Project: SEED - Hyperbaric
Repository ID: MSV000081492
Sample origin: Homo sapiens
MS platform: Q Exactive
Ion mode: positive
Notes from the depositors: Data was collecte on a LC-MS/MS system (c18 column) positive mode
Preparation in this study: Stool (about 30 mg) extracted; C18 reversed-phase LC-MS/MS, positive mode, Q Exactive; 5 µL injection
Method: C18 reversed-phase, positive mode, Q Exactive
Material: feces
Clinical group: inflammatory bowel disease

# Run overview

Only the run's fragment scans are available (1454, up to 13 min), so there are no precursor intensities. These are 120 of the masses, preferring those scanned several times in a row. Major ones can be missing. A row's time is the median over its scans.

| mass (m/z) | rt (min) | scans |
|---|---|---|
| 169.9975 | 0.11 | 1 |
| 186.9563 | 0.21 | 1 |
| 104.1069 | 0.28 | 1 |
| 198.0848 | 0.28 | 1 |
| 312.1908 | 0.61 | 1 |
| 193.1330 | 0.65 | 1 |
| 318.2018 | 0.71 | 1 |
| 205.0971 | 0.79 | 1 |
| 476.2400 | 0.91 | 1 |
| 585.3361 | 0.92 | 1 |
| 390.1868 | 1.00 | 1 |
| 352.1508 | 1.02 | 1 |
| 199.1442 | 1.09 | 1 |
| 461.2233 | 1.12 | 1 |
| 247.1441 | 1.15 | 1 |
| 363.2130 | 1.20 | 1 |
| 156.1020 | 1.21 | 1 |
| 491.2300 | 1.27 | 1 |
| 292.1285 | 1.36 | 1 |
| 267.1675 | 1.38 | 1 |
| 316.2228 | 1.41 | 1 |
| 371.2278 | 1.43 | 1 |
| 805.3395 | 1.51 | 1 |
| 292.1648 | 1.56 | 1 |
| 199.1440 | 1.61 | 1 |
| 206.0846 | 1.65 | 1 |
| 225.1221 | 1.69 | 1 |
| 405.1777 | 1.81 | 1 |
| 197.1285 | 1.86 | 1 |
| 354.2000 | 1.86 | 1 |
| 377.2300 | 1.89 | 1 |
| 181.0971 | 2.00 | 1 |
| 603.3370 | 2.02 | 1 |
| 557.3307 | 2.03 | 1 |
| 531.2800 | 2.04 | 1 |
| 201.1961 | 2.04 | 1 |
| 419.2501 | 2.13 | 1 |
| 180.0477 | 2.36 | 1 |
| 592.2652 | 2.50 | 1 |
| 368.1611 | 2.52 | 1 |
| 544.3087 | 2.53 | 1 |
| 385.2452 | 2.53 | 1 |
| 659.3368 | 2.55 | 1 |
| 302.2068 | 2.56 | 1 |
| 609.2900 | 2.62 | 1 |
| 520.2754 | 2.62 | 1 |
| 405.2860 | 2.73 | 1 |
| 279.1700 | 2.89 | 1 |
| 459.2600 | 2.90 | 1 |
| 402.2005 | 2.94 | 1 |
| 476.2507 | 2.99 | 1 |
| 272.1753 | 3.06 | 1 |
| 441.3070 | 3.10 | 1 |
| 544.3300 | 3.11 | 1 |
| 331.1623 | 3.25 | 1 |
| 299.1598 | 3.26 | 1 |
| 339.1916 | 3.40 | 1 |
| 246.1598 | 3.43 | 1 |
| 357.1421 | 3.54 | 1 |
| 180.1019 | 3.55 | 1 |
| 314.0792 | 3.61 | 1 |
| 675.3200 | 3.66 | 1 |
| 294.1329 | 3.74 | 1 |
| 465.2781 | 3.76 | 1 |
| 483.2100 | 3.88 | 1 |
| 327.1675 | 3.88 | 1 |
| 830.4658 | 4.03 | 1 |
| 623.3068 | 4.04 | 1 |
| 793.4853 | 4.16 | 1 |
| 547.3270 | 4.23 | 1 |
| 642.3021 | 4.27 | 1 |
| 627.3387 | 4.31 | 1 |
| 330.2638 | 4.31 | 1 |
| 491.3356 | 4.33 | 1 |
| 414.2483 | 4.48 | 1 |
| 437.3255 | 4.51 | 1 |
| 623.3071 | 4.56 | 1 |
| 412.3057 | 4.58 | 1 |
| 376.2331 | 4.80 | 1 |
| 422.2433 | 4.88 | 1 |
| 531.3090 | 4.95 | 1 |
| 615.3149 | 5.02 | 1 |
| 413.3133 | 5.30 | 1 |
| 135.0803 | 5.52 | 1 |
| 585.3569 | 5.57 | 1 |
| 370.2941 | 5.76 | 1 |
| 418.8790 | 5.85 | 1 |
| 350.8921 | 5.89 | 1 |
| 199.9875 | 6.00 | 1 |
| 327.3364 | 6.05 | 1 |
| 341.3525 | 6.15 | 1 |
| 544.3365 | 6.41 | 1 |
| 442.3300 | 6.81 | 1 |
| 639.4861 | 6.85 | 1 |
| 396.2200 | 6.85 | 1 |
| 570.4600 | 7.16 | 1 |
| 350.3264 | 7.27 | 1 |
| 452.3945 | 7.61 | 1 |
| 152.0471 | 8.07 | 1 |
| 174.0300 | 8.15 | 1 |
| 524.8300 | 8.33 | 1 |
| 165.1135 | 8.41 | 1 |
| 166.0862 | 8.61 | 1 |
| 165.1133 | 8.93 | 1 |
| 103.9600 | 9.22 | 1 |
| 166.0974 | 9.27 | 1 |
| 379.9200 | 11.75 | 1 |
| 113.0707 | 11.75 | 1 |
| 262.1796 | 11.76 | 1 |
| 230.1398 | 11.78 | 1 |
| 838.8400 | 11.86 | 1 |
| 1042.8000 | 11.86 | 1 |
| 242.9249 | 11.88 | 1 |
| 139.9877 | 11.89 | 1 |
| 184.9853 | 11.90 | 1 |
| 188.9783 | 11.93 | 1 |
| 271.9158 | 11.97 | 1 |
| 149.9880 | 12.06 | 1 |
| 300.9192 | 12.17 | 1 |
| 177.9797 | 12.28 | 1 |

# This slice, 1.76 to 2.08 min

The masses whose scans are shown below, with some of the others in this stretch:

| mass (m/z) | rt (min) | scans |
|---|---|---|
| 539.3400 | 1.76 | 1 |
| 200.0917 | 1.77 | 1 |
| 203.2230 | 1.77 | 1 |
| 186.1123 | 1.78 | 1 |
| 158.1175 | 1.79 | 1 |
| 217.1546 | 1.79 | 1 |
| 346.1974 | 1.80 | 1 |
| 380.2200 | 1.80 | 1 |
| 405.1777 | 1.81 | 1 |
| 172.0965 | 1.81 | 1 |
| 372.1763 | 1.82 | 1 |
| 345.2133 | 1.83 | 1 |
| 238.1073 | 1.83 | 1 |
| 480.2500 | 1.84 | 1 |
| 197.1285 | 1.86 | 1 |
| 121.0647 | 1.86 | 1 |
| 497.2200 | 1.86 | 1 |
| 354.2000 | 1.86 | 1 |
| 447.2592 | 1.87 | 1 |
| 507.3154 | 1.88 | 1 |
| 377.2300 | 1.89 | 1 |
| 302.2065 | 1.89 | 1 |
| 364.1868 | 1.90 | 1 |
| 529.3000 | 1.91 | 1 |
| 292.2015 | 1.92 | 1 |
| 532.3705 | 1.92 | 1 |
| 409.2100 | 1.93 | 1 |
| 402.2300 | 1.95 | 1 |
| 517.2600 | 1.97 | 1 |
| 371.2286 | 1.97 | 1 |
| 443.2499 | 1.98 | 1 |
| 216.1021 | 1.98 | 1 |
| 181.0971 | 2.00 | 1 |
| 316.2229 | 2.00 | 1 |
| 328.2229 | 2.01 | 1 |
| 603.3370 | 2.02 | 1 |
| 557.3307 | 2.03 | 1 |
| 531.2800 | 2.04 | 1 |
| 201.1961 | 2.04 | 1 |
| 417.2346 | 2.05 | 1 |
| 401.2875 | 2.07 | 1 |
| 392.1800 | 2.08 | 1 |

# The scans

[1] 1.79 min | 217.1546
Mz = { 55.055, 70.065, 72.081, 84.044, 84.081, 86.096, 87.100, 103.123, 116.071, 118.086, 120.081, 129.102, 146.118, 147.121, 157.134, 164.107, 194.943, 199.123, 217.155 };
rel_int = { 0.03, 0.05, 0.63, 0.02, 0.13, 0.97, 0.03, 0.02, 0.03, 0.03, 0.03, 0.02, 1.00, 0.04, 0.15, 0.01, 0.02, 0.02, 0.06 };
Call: Ion C10H21N2O3+, likely [M+H]+ of C10H20N2O3; structure open.
Peak assignments: 70.065 C4H8N+; 72.081 C4H10N+; 84.081 C5H10N+; 86.096 C5H12N+; 146.118 C7H16NO2+ loss of C3H5NO; 157.134 C8H17N2O+ loss of C2H4O2; 217.155 C10H21N2O3+ precursor

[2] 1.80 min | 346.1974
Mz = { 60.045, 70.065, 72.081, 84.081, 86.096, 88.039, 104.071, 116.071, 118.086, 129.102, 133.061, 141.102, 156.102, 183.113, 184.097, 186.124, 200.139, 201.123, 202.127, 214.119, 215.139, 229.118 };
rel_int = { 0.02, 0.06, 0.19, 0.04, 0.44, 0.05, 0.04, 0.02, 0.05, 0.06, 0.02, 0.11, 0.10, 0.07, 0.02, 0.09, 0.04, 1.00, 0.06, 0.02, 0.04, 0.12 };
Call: [M+H]+ of C15H27N3O6; a weak lead is Asp-Leu-Val, CC(C)CC(NC(=O)C(N)CC(=O)O)C(=O)NC(C(=O)O)C(C)C or something close to it.
Chance of each structure for C15H27N3O6 [M+H]+: Asp-Leu-Val, CC(C)CC(NC(=O)C(N)CC(=O)O)C(=O)NC(C(=O)O)C(C)C 0.08; Asp-Ile-Val, CCC(C)C(NC(=O)C(N)CC(=O)O)C(=O)NC(C(=O)O)C(C)C 0.07; something else 0.85
Peak assignments: 70.065 C4H8N+; 72.081 C4H10N+; 86.096 C5H12N+; 88.039 C3H6NO2+; 118.086 C5H12NO2+; 129.102 C6H13N2O+; 141.102 C7H13N2O+; 156.102 C8H14NO2+; 183.113 C9H15N2O2+; 186.124 C8H16N3O2+; 200.139 C9H18N3O2+; 201.123 C9H17N2O3+; 229.118 C10H17N2O4+

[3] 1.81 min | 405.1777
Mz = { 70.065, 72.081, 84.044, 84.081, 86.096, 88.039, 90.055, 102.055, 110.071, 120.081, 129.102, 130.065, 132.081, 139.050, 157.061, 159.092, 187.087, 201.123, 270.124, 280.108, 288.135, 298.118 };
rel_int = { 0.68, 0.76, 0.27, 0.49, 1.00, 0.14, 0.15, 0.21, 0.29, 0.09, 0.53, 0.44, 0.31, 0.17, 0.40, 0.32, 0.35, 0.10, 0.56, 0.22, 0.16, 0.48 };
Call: Fragments with one fitting formula: 159.092 C10H11N2+, 157.061 C6H9N2O3+, 139.050 C6H7N2O2+, 132.081 C9H10N+, 130.065 C9H8N+, 120.081 C8H10N+, 110.071 C5H8N3+, 102.055 C4H8NO2+, 90.055 C3H8NO2+, 88.039 C3H6NO2+, 86.096 C5H12N+, 84.081 C5H10N+, 84.044 C4H6NO+, 72.081 C4H10N+, 70.065 C4H8N+. Commonly read as 159.092 (tryptophan immonium), 130.065 (indole methylene), 110.071 (histidine immonium), though other structures fit.

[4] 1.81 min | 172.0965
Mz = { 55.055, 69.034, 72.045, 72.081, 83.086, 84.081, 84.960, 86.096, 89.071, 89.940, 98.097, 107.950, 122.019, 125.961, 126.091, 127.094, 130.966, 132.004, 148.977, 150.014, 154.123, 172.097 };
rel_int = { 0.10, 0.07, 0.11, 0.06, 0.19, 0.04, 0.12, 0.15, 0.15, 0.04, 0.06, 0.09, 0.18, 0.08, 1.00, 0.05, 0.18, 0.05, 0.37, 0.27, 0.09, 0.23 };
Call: Ion C8H14NO3+, likely [M+H]+ of C8H13NO3; structure open.
Peak assignments: 55.055 C4H7+; 69.034 C4H5O+; 72.045 C3H6NO+; 72.081 C4H10N+; 83.086 C6H11+ loss of C2H3NO3; 84.081 C5H10N+ loss of C3H4O3; 86.096 C5H12N+ loss of C3H2O3; 98.097 C6H12N+ loss of C2H2O3; 126.091 C7H12NO+ loss of CH2O2; 172.097 C8H14NO3+ precursor

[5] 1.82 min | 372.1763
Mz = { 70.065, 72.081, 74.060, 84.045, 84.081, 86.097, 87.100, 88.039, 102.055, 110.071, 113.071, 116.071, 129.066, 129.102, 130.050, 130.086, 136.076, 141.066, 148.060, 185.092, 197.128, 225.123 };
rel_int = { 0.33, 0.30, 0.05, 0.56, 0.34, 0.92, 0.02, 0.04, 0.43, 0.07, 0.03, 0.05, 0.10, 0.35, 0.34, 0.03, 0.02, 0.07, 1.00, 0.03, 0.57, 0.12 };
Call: Ion C16H26N3O7+, likely [M+H]+ of C16H25N3O7; structure open.
Chance of each structure: CC(C)CC(NC(=O)C1CCC(=O)N1)C(=O)NC(CCC(=O)O)C(=O)O as [M+H]+ (in silico) 0.15; Glu-Leu-Glu, CC(C)CC(NC(=O)C(N)CCC(=O)O)C(=O)NC(CCC(=O)O)C(=O)O as [M+H-H2O]+ 0.10; something else 0.75
Peak assignments: 70.065 C4H8N+; 72.081 C4H10N+; 74.060 C3H8NO+; 84.045 C4H6NO+; 84.081 C5H10N+; 86.097 C5H12N+; 88.039 C3H6NO2+; 102.055 C4H8NO2+; 110.071 C5H8N3+; 116.071 C5H10NO2+; 129.066 C5H9N2O2+; 129.102 C6H13N2O+; 130.050 C5H8NO3+; 141.066 C6H9N2O2+; 148.060 C5H10NO4+; 197.128 C10H17N2O2+; 225.123 C11H17N2O3+

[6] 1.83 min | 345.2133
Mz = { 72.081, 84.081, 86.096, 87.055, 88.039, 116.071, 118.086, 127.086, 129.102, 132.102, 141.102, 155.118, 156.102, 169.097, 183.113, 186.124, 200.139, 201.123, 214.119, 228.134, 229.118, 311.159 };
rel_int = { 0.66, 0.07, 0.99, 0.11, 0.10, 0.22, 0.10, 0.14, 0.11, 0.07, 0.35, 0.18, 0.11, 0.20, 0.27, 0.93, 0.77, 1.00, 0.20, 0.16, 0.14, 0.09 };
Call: Ion C15H29N4O5+, likely [M+H]+ of C15H28N4O5; structure open.
Peak assignments: 72.081 C4H10N+; 84.081 C5H10N+; 86.096 C5H12N+; 87.055 C3H7N2O+; 88.039 C3H6NO2+; 116.071 C5H10NO2+; 118.086 C5H12NO2+; 127.086 C6H11N2O+; 129.102 C6H13N2O+; 132.102 C6H14NO2+; 141.102 C7H13N2O+; 155.118 C8H15N2O+; 156.102 C8H14NO2+; 169.097 C8H13N2O2+; 183.113 C9H15N2O2+; 186.124 C8H16N3O2+; 200.139 C9H18N3O2+; 201.123 C9H17N2O3+; 214.119 C9H16N3O3+; 228.134 C10H18N3O3+; 229.118 C10H17N2O4+

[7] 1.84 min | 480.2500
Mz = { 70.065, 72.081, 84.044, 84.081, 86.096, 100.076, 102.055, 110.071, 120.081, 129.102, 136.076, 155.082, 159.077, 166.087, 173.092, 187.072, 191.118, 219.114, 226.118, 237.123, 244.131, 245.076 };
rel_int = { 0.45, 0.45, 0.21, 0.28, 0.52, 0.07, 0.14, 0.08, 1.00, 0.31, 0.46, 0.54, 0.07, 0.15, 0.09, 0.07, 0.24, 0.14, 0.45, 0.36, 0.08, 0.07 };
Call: Ranked ion formulas (unconfirmed): C27H34N3O5+ 0.08. Fragments with one fitting formula: 173.092 C7H13N2O3+, 166.087 C9H12NO2+, 159.077 C6H11N2O3+, 155.082 C7H11N2O2+, 136.076 C8H10NO+, 129.102 C6H13N2O+, 120.081 C8H10N+, 110.071 C5H8N3+, 102.055 C4H8NO2+, 100.076 C5H10NO+, 86.096 C5H12N+, 84.081 C5H10N+, 84.044 C4H6NO+, 72.081 C4H10N+, 70.065 C4H8N+. Commonly read as 136.076 (tyrosine immonium), 120.081 (phenylalanine immonium), 86.096 (leucine or isoleucine immonium), though other structures fit.

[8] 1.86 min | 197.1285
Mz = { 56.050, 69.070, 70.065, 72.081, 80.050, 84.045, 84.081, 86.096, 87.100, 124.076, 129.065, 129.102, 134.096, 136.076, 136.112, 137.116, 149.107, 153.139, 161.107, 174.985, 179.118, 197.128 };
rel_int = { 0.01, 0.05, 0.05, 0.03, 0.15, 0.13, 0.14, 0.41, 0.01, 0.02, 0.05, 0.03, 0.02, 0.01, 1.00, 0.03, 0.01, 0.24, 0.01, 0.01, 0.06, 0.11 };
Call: Best ion formula, uncertain: C10H17N2O2+.
Peak assignments: 69.070 C5H9+; 70.065 C4H8N+; 80.050 C5H6N+; 84.045 C4H6NO+; 84.081 C5H10N+; 86.096 C5H12N+; 129.065 C5H9N2O2+ loss of C5H8; 136.112 C9H14N+ loss of CH3NO2; 153.139 C9H17N2+ loss of CO2; 179.118 C10H15N2O+ loss of H2O; 197.128 C10H17N2O2+ precursor

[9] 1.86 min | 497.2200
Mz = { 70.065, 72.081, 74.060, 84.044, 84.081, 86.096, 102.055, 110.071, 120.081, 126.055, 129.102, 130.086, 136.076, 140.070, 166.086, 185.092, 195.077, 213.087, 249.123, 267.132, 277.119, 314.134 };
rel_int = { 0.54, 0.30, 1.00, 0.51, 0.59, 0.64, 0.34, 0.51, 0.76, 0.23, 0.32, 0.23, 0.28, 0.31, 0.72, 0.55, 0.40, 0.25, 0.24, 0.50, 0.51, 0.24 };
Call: Fragments with one fitting formula: 136.076 C8H10NO+, 130.086 C6H12NO2+, 129.102 C6H13N2O+, 126.055 C6H8NO2+, 120.081 C8H10N+, 110.071 C5H8N3+, 102.055 C4H8NO2+, 86.096 C5H12N+, 84.081 C5H10N+, 84.044 C4H6NO+, 74.060 C3H8NO+, 72.081 C4H10N+, 70.065 C4H8N+. Commonly read as 136.076 (tyrosine immonium), 120.081 (phenylalanine immonium), 110.071 (histidine immonium), though other structures fit.

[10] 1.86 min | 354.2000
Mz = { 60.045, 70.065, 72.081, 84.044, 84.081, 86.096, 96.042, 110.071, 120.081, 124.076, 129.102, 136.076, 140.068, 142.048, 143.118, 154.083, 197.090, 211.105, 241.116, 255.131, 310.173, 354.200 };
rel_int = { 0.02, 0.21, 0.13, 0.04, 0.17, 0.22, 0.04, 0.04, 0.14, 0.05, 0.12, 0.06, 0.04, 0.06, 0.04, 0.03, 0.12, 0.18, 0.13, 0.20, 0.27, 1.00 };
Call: Ion C15H29N3NaO5+, likely [M+Na]+ of C15H29N3O5; structure open.
Peak assignments: 60.045 C2H6NO+; 70.065 C4H8N+; 72.081 C4H10N+; 84.044 C4H6NO+; 84.081 C5H10N+; 86.096 C5H12N+; 96.042 C3H7NNaO+; 110.071 C5H8N3+; 120.081 C8H10N+; 124.076 C7H10NO+; 129.102 C6H13N2O+; 136.076 C8H10NO+; 140.068 C5H11NNaO2+; 142.048 C4H9NNaO3+; 143.118 C7H15N2O+; 154.083 C6H13NNaO2+; 197.090 C7H14N2NaO3+; 211.105 C8H16N2NaO3+; 241.116 C9H18N2NaO4+; 255.131 C10H20N2NaO4+ loss of C5H9NO; 310.173 C13H25N3NaO4+ loss of C2H4O; 354.200 C15H29N3NaO5+ precursor

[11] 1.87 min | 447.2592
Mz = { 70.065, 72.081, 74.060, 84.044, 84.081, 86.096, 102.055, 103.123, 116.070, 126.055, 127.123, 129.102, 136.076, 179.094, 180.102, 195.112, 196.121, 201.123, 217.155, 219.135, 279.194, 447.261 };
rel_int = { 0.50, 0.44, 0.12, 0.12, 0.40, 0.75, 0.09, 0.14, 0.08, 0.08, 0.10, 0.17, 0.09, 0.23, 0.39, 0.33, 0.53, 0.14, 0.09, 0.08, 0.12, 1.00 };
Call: Ranked ion formulas (unconfirmed): C23H35N4O5+ 0.09. Fragments with one fitting formula: 136.076 C8H10NO+, 129.102 C6H13N2O+, 127.123 C7H15N2+, 126.055 C6H8NO2+, 116.070 C5H10NO2+, 103.123 C5H15N2+, 102.055 C4H8NO2+, 86.096 C5H12N+, 84.081 C5H10N+, 84.044 C4H6NO+, 74.060 C3H8NO+, 72.081 C4H10N+, 70.065 C4H8N+. Commonly read as 86.096 (leucine or isoleucine immonium), 84.081 (lysine or pipecolate immonium), 84.044 (glutamate or glutamine fragment), though other structures fit.

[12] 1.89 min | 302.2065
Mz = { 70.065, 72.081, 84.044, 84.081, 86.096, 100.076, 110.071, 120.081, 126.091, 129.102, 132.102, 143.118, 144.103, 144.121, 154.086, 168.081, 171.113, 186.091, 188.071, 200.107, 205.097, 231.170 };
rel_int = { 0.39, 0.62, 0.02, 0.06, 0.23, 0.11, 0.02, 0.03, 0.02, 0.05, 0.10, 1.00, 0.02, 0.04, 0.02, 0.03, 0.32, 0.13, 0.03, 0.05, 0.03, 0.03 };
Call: Ion C14H28N3O4+, likely [M+H]+ of C14H27N3O4; structure open.
Chance of each structure for C14H27N3O4 [M+H]+: Ala-Val-Ile, CCC(C)C(NC(=O)C(NC(=O)C(C)N)C(C)C)C(=O)O 0.17; Ala-Val-Leu, CC(C)CC(NC(=O)C(NC(=O)C(C)N)C(C)C)C(=O)O 0.12; something else 0.71
Peak assignments: 70.065 C4H8N+; 72.081 C4H10N+; 84.081 C5H10N+; 86.096 C5H12N+; 100.076 C5H10NO+; 129.102 C6H13N2O+; 132.102 C6H14NO2+; 143.118 C7H15N2O+; 171.113 C8H15N2O2+

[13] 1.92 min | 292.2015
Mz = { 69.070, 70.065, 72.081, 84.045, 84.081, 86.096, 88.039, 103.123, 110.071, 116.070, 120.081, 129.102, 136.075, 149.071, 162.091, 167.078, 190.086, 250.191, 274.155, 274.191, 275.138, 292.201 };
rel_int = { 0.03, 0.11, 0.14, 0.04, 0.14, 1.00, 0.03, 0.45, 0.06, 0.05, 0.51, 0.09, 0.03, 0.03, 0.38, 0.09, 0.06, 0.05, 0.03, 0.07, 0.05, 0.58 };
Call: Ion C16H26N3O2+, likely [M+H]+ of C16H25N3O2; structure open.
Chance of each structure for C16H25N3O2 [M+H]+: CC(=O)NC(Cc1ccccc1)C(=O)NCCCCCN (in silico) 0.22; something else 0.78
Peak assignments: 70.065 C4H8N+; 72.081 C4H10N+; 84.081 C5H10N+; 86.096 C5H12N+; 103.123 C5H15N2+; 110.071 C5H8N3+; 116.070 C5H10NO2+; 120.081 C8H10N+; 129.102 C6H13N2O+; 162.091 C10H12NO+; 190.086 C11H12NO2+; 250.191 C14H24N3O+ loss of C2H2O; 274.191 C16H24N3O+ loss of H2O; 292.201 C16H26N3O2+ precursor

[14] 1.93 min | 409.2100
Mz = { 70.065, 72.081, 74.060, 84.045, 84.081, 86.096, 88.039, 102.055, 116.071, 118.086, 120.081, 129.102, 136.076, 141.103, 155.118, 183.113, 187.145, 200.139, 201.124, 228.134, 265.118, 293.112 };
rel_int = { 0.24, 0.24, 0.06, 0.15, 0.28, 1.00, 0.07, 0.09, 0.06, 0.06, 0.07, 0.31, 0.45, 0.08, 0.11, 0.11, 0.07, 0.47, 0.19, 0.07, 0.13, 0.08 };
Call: [M+H]+ of C19H28N4O6; a weak lead is Asn-Ile-Tyr, CCC(C)C(NC(=O)C(N)CC(N)=O)C(=O)NC(Cc1ccc(O)cc1)C(=O)O or something close to it. Class: Polypeptides.
Chance of each structure for C19H28N4O6 [M+H]+: Asn-Ile-Tyr, CCC(C)C(NC(=O)C(N)CC(N)=O)C(=O)NC(Cc1ccc(O)cc1)C(=O)O 0.17; Asn-Leu-Tyr, CC(C)CC(NC(=O)C(N)CC(N)=O)C(=O)NC(Cc1ccc(O)cc1)C(=O)O 0.04; Ile-Asn-Tyr, CCC(C)C(N)C(=O)NC(CC(N)=O)C(=O)NC(Cc1ccc(O)cc1)C(=O)O 0.04; something else 0.75
Peak assignments: 70.065 C4H8N+; 72.081 C4H10N+; 74.060 C3H8NO+; 84.045 C4H6NO+; 84.081 C5H10N+; 86.096 C5H12N+; 88.039 C3H6NO2+; 102.055 C4H8NO2+; 116.071 C5H10NO2+; 118.086 C5H12NO2+; 120.081 C8H10N+; 129.102 C6H13N2O+; 136.076 C8H10NO+; 141.103 C7H13N2O+; 155.118 C8H15N2O+; 183.113 C9H15N2O2+; 187.145 C9H19N2O2+; 200.139 C9H18N3O2+; 201.124 C9H17N2O3+; 228.134 C10H18N3O3+; 265.118 C13H17N2O4+; 293.112 C14H17N2O5+

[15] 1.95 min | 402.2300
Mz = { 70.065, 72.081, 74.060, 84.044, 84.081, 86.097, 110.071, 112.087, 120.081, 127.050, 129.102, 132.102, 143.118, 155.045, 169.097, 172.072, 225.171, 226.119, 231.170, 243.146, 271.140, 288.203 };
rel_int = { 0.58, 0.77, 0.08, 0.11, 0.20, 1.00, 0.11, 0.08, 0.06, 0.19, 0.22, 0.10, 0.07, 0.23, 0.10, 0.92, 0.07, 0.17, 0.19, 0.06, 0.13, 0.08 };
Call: Fragments with one fitting formula: 172.072 C6H10N3O3+, 169.097 C8H13N2O2+, 155.045 C6H7N2O3+, 143.118 C7H15N2O+, 132.102 C6H14NO2+, 129.102 C6H13N2O+, 127.050 C5H7N2O2+, 120.081 C8H10N+, 112.087 C5H10N3+, 110.071 C5H8N3+, 86.097 C5H12N+, 84.081 C5H10N+, 84.044 C4H6NO+, 74.060 C3H8NO+, 72.081 C4H10N+, 70.065 C4H8N+. Commonly read as 86.097 (leucine or isoleucine immonium), 84.081 (lysine or pipecolate immonium), 70.065 (proline immonium), though other structures fit.

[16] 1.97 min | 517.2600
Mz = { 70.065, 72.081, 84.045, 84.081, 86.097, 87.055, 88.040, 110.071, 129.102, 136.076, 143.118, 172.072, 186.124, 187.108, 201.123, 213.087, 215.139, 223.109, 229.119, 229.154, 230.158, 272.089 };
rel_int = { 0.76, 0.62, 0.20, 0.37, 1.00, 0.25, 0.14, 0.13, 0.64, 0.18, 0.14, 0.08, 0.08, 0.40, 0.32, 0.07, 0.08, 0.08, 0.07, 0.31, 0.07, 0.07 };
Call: Fragments with one fitting formula: 143.118 C7H15N2O+, 136.076 C8H10NO+, 129.102 C6H13N2O+, 110.071 C5H8N3+, 88.040 C3H6NO2+, 87.055 C3H7N2O+, 86.097 C5H12N+, 84.081 C5H10N+, 84.045 C4H6NO+, 72.081 C4H10N+, 70.065 C4H8N+. Commonly read as 136.076 (tyrosine immonium), 86.097 (leucine or isoleucine immonium), 84.081 (lysine or pipecolate immonium), though other structures fit.

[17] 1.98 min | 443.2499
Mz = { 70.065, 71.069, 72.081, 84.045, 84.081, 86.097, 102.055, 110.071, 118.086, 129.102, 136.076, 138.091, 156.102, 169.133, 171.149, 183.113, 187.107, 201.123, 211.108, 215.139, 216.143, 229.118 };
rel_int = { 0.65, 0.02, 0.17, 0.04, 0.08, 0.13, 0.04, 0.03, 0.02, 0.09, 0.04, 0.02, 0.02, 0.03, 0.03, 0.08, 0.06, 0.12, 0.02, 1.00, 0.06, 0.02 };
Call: Ion C20H35N4O7+, likely [M+H]+ of C20H34N4O7; structure open.
Peak assignments: 70.065 C4H8N+; 72.081 C4H10N+; 84.045 C4H6NO+; 84.081 C5H10N+; 86.097 C5H12N+; 102.055 C4H8NO2+; 129.102 C6H13N2O+; 183.113 C9H15N2O2+; 187.107 C8H15N2O3+; 201.123 C9H17N2O3+; 215.139 C10H19N2O3+

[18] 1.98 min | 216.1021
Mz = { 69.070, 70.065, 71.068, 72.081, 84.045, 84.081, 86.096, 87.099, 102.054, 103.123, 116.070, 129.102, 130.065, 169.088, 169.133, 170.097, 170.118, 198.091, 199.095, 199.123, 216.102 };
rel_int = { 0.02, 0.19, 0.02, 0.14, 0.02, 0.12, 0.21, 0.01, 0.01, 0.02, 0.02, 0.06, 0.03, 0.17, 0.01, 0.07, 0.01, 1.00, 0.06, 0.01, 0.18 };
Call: Ion C13H14NO2+, likely [M+H]+ of C13H13NO2; structure open.
Peak assignments: 70.065 C4H8N+; 84.081 C5H10N+; 169.088 C12H11N+•; 170.097 C12H12N+ loss of CH2O2; 198.091 C13H12NO+ loss of H2O; 216.102 C13H14NO2+ precursor

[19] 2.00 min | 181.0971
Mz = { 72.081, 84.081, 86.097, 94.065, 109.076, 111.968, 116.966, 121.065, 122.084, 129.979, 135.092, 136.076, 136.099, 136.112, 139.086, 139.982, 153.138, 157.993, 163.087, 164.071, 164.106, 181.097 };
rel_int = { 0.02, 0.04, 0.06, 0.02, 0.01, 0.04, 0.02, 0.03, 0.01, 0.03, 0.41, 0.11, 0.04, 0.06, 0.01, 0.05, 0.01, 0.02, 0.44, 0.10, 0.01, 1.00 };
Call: Ion formula C9H13N2O2+; adduct and structure open.
Peak assignments: 72.081 C4H10N+; 84.081 C5H10N+ loss of C4H3NO2; 94.065 C6H8N+ loss of C3H5NO2; 121.065 C8H9O+ loss of CH4N2O; 135.092 C8H11N2+ loss of CH2O2; 136.076 C8H10NO+ loss of CH3NO; 163.087 C9H11N2O+ loss of H2O; 164.071 C9H10NO2+ loss of NH3; 181.097 C9H13N2O2+ precursor

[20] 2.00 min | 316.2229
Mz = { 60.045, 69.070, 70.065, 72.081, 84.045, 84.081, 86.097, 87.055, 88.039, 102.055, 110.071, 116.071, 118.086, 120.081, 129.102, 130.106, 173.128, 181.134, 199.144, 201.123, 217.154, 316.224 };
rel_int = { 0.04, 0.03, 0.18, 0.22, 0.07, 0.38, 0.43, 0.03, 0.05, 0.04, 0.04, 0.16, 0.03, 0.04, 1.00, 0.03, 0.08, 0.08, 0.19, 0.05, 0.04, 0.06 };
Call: Ion C15H30N3O4+, likely [M+H]+ of C15H29N3O4; structure open.
Peak assignments: 60.045 C2H6NO+; 70.065 C4H8N+; 72.081 C4H10N+; 84.045 C4H6NO+; 84.081 C5H10N+; 86.097 C5H12N+; 88.039 C3H6NO2+; 110.071 C5H8N3+; 116.071 C5H10NO2+; 120.081 C8H10N+; 129.102 C6H13N2O+; 173.128 C8H17N2O2+; 181.134 C10H17N2O+; 199.144 C10H19N2O2+; 201.123 C9H17N2O3+; 316.224 C15H30N3O4+ precursor

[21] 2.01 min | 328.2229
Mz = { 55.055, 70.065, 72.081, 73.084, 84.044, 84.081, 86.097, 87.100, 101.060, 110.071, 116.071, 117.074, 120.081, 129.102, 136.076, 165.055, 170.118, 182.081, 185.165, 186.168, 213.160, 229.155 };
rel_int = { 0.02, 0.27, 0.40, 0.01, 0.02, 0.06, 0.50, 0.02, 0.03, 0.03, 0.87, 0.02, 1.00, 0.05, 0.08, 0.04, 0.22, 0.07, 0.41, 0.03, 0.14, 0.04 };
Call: Ion C16H30N3O4+, likely [M+H]+ of C16H29N3O4; structure open.
Chance of each structure for C16H29N3O4 [M+H]+: Val-Ile-Pro, CCC(C)C(NC(=O)C(N)C(C)C)C(=O)N1CCCC1C(=O)O 0.15; Val-Leu-Pro, CC(C)CC(NC(=O)C(N)C(C)C)C(=O)N1CCCC1C(=O)O 0.14; Leu-Val-Pro, CC(C)CC(N)C(=O)NC(C(=O)N1CCCC1C(=O)O)C(C)C 0.08; Ile-Val-Pro, CCC(C)C(N)C(=O)NC(C(=O)N1CCCC1C(=O)O)C(C)C 0.05; something else 0.58
Peak assignments: 70.065 C4H8N+; 72.081 C4H10N+; 84.081 C5H10N+; 86.097 C5H12N+; 116.071 C5H10NO2+; 120.081 C8H10N+; 129.102 C6H13N2O+; 136.076 C8H10NO+; 165.055 C9H9O3+; 170.118 C9H16NO2+; 182.081 C9H12NO3+; 185.165 C10H21N2O+; 213.160 C11H21N2O2+

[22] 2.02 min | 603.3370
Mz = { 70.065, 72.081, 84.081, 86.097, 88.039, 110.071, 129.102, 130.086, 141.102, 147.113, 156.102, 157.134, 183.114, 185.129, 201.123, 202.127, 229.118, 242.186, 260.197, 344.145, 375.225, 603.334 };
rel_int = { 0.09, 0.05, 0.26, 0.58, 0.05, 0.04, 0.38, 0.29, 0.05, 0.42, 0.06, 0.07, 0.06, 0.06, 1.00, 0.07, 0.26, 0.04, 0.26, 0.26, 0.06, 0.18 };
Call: Fragments with one fitting formula: 157.134 C8H17N2O+, 156.102 C8H14NO2+, 147.113 C6H15N2O2+, 130.086 C6H12NO2+, 129.102 C6H13N2O+, 86.097 C5H12N+, 84.081 C5H10N+, 70.065 C4H8N+. Commonly read as 86.097 (leucine or isoleucine immonium), 84.081 (lysine or pipecolate immonium), though other structures fit.

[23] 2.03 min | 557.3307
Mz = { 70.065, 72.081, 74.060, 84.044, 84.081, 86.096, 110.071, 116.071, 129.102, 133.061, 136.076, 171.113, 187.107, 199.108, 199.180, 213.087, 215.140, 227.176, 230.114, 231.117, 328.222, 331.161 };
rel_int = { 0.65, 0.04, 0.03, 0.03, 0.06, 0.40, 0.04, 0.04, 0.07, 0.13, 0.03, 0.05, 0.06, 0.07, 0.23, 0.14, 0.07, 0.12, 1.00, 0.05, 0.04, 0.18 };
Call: Ion C25H45N6O8+, likely [M+H]+ of C25H44N6O8; structure open.
Peak assignments: 70.065 C4H8N+; 72.081 C4H10N+; 84.081 C5H10N+; 86.096 C5H12N+; 110.071 C5H8N3+; 129.102 C6H13N2O+; 133.061 C4H9N2O3+; 171.113 C8H15N2O2+; 187.107 C8H15N2O3+; 199.108 C9H15N2O3+; 199.180 C11H23N2O+; 213.087 C9H13N2O4+; 215.140 C10H19N2O3+; 227.176 C12H23N2O2+; 230.114 C9H16N3O4+; 331.161 C13H23N4O6+

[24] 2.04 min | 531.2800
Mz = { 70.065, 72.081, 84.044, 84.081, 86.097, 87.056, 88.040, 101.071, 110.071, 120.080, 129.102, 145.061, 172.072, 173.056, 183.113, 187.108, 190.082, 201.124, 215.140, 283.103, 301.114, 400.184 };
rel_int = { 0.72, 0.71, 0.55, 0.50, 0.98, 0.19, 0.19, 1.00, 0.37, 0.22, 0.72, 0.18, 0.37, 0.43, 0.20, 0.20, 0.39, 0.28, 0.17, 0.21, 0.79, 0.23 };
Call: Fragments with one fitting formula: 173.056 C6H9N2O4+, 172.072 C6H10N3O3+, 145.061 C5H9N2O3+, 129.102 C6H13N2O+, 120.080 C8H10N+, 110.071 C5H8N3+, 101.071 C4H9N2O+, 88.040 C3H6NO2+, 87.056 C3H7N2O+, 86.097 C5H12N+, 84.081 C5H10N+, 84.044 C4H6NO+, 72.081 C4H10N+, 70.065 C4H8N+. Commonly read as 120.080 (phenylalanine immonium), 110.071 (histidine immonium), 86.097 (leucine or isoleucine immonium), though other structures fit.

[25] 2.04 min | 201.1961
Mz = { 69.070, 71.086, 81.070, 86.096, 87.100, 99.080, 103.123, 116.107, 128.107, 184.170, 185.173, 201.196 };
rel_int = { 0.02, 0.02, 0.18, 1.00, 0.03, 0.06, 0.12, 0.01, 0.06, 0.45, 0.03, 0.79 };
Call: [M+H]+ of C11H24N2O; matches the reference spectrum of CCCCCC(=O)NCCCCCN. A positional isomer or stereoisomer could give the same spectrum.
Peak assignments: 69.070 C5H9+; 71.086 C5H11+ (*CCCCC); 81.070 C6H9+; 86.096 C5H12N+ (*CCCCCN); 99.080 C6H11O+ (*C(=O)CCCCC); 103.123 C5H15N2+ (*NCCCCCN); 116.107 C6H14NO+ (*NC(=O)CCCCC); 128.107 C7H14NO+ (*CNC(=O)CCCCC); 184.170 C11H22NO+ loss of NH3; 201.196 C11H25N2O+ precursor

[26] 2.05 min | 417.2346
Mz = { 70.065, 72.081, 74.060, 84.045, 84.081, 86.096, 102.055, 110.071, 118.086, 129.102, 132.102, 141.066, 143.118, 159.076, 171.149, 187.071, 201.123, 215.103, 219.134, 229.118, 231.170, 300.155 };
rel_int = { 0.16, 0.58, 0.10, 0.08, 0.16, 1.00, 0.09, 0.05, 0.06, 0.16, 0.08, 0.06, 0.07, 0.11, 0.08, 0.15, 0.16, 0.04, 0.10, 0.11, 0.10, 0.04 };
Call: Ion C18H33N4O7+, likely [M+H]+ of C18H32N4O7; structure open.
Peak assignments: 70.065 C4H8N+; 72.081 C4H10N+; 74.060 C3H8NO+; 84.045 C4H6NO+; 84.081 C5H10N+; 86.096 C5H12N+; 102.055 C4H8NO2+; 110.071 C5H8N3+; 118.086 C5H12NO2+; 129.102 C6H13N2O+; 132.102 C6H14NO2+; 141.066 C6H9N2O2+; 143.118 C7H15N2O+; 159.076 C6H11N2O3+; 171.149 C9H19N2O+; 187.071 C7H11N2O4+; 201.123 C9H17N2O3+; 215.103 C9H15N2O4+; 219.134 C9H19N2O4+; 229.118 C10H17N2O4+; 231.170 C11H23N2O3+; 300.155 C13H22N3O5+

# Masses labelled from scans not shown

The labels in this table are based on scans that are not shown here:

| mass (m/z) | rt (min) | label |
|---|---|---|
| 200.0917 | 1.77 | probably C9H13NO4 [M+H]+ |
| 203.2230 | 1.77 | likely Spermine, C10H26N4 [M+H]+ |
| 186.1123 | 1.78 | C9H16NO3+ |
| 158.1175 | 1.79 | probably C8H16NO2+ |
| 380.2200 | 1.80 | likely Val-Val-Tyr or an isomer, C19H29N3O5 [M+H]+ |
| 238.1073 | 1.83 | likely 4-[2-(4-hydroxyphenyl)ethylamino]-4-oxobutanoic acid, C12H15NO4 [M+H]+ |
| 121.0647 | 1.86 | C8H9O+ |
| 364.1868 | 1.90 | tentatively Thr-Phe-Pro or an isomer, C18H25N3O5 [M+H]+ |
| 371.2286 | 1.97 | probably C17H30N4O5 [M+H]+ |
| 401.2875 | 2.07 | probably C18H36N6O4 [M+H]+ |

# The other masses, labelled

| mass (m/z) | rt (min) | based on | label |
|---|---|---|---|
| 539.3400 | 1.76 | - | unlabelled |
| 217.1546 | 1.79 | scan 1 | probably C10H20N2O3 [M+H]+ |
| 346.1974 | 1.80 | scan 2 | tentatively Asp-Leu-Val or an isomer, C15H27N3O6 [M+H]+ |
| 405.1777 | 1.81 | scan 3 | unlabelled |
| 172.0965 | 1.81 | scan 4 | probably C8H13NO3 [M+H]+ |
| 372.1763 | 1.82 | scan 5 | probably C16H25N3O7 [M+H]+ |
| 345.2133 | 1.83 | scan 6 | probably C15H28N4O5 [M+H]+ |
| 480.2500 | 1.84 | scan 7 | unlabelled |
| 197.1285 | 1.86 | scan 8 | tentatively C10H17N2O2+ |
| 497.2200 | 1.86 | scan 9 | unlabelled |
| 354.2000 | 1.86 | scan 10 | probably C15H29N3O5 [M+Na]+ |
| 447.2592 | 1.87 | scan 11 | unlabelled |
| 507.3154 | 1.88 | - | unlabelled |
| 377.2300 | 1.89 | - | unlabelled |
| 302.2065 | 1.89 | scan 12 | probably C14H27N3O4 [M+H]+ |
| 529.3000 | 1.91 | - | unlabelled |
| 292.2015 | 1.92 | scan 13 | probably C16H25N3O2 [M+H]+ |
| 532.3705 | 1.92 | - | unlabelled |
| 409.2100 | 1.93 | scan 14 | tentatively Asn-Ile-Tyr or an isomer, C19H28N4O6 [M+H]+ |
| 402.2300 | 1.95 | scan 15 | unlabelled |
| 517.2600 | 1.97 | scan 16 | unlabelled |
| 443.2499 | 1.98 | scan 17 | probably C20H34N4O7 [M+H]+ |
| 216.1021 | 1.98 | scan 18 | probably C13H13NO2 [M+H]+ |
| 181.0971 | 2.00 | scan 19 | C9H13N2O2+ |
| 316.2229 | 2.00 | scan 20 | probably C15H29N3O4 [M+H]+ |
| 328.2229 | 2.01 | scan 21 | probably C16H29N3O4 [M+H]+ |
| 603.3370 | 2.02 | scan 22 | unlabelled |
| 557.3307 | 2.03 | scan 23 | probably C25H44N6O8 [M+H]+ |
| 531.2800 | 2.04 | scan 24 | unlabelled |
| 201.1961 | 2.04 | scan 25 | putatively CCCCCC(=O)NCCCCCN, C11H24N2O [M+H]+ |
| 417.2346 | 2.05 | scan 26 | probably C18H32N4O7 [M+H]+ |
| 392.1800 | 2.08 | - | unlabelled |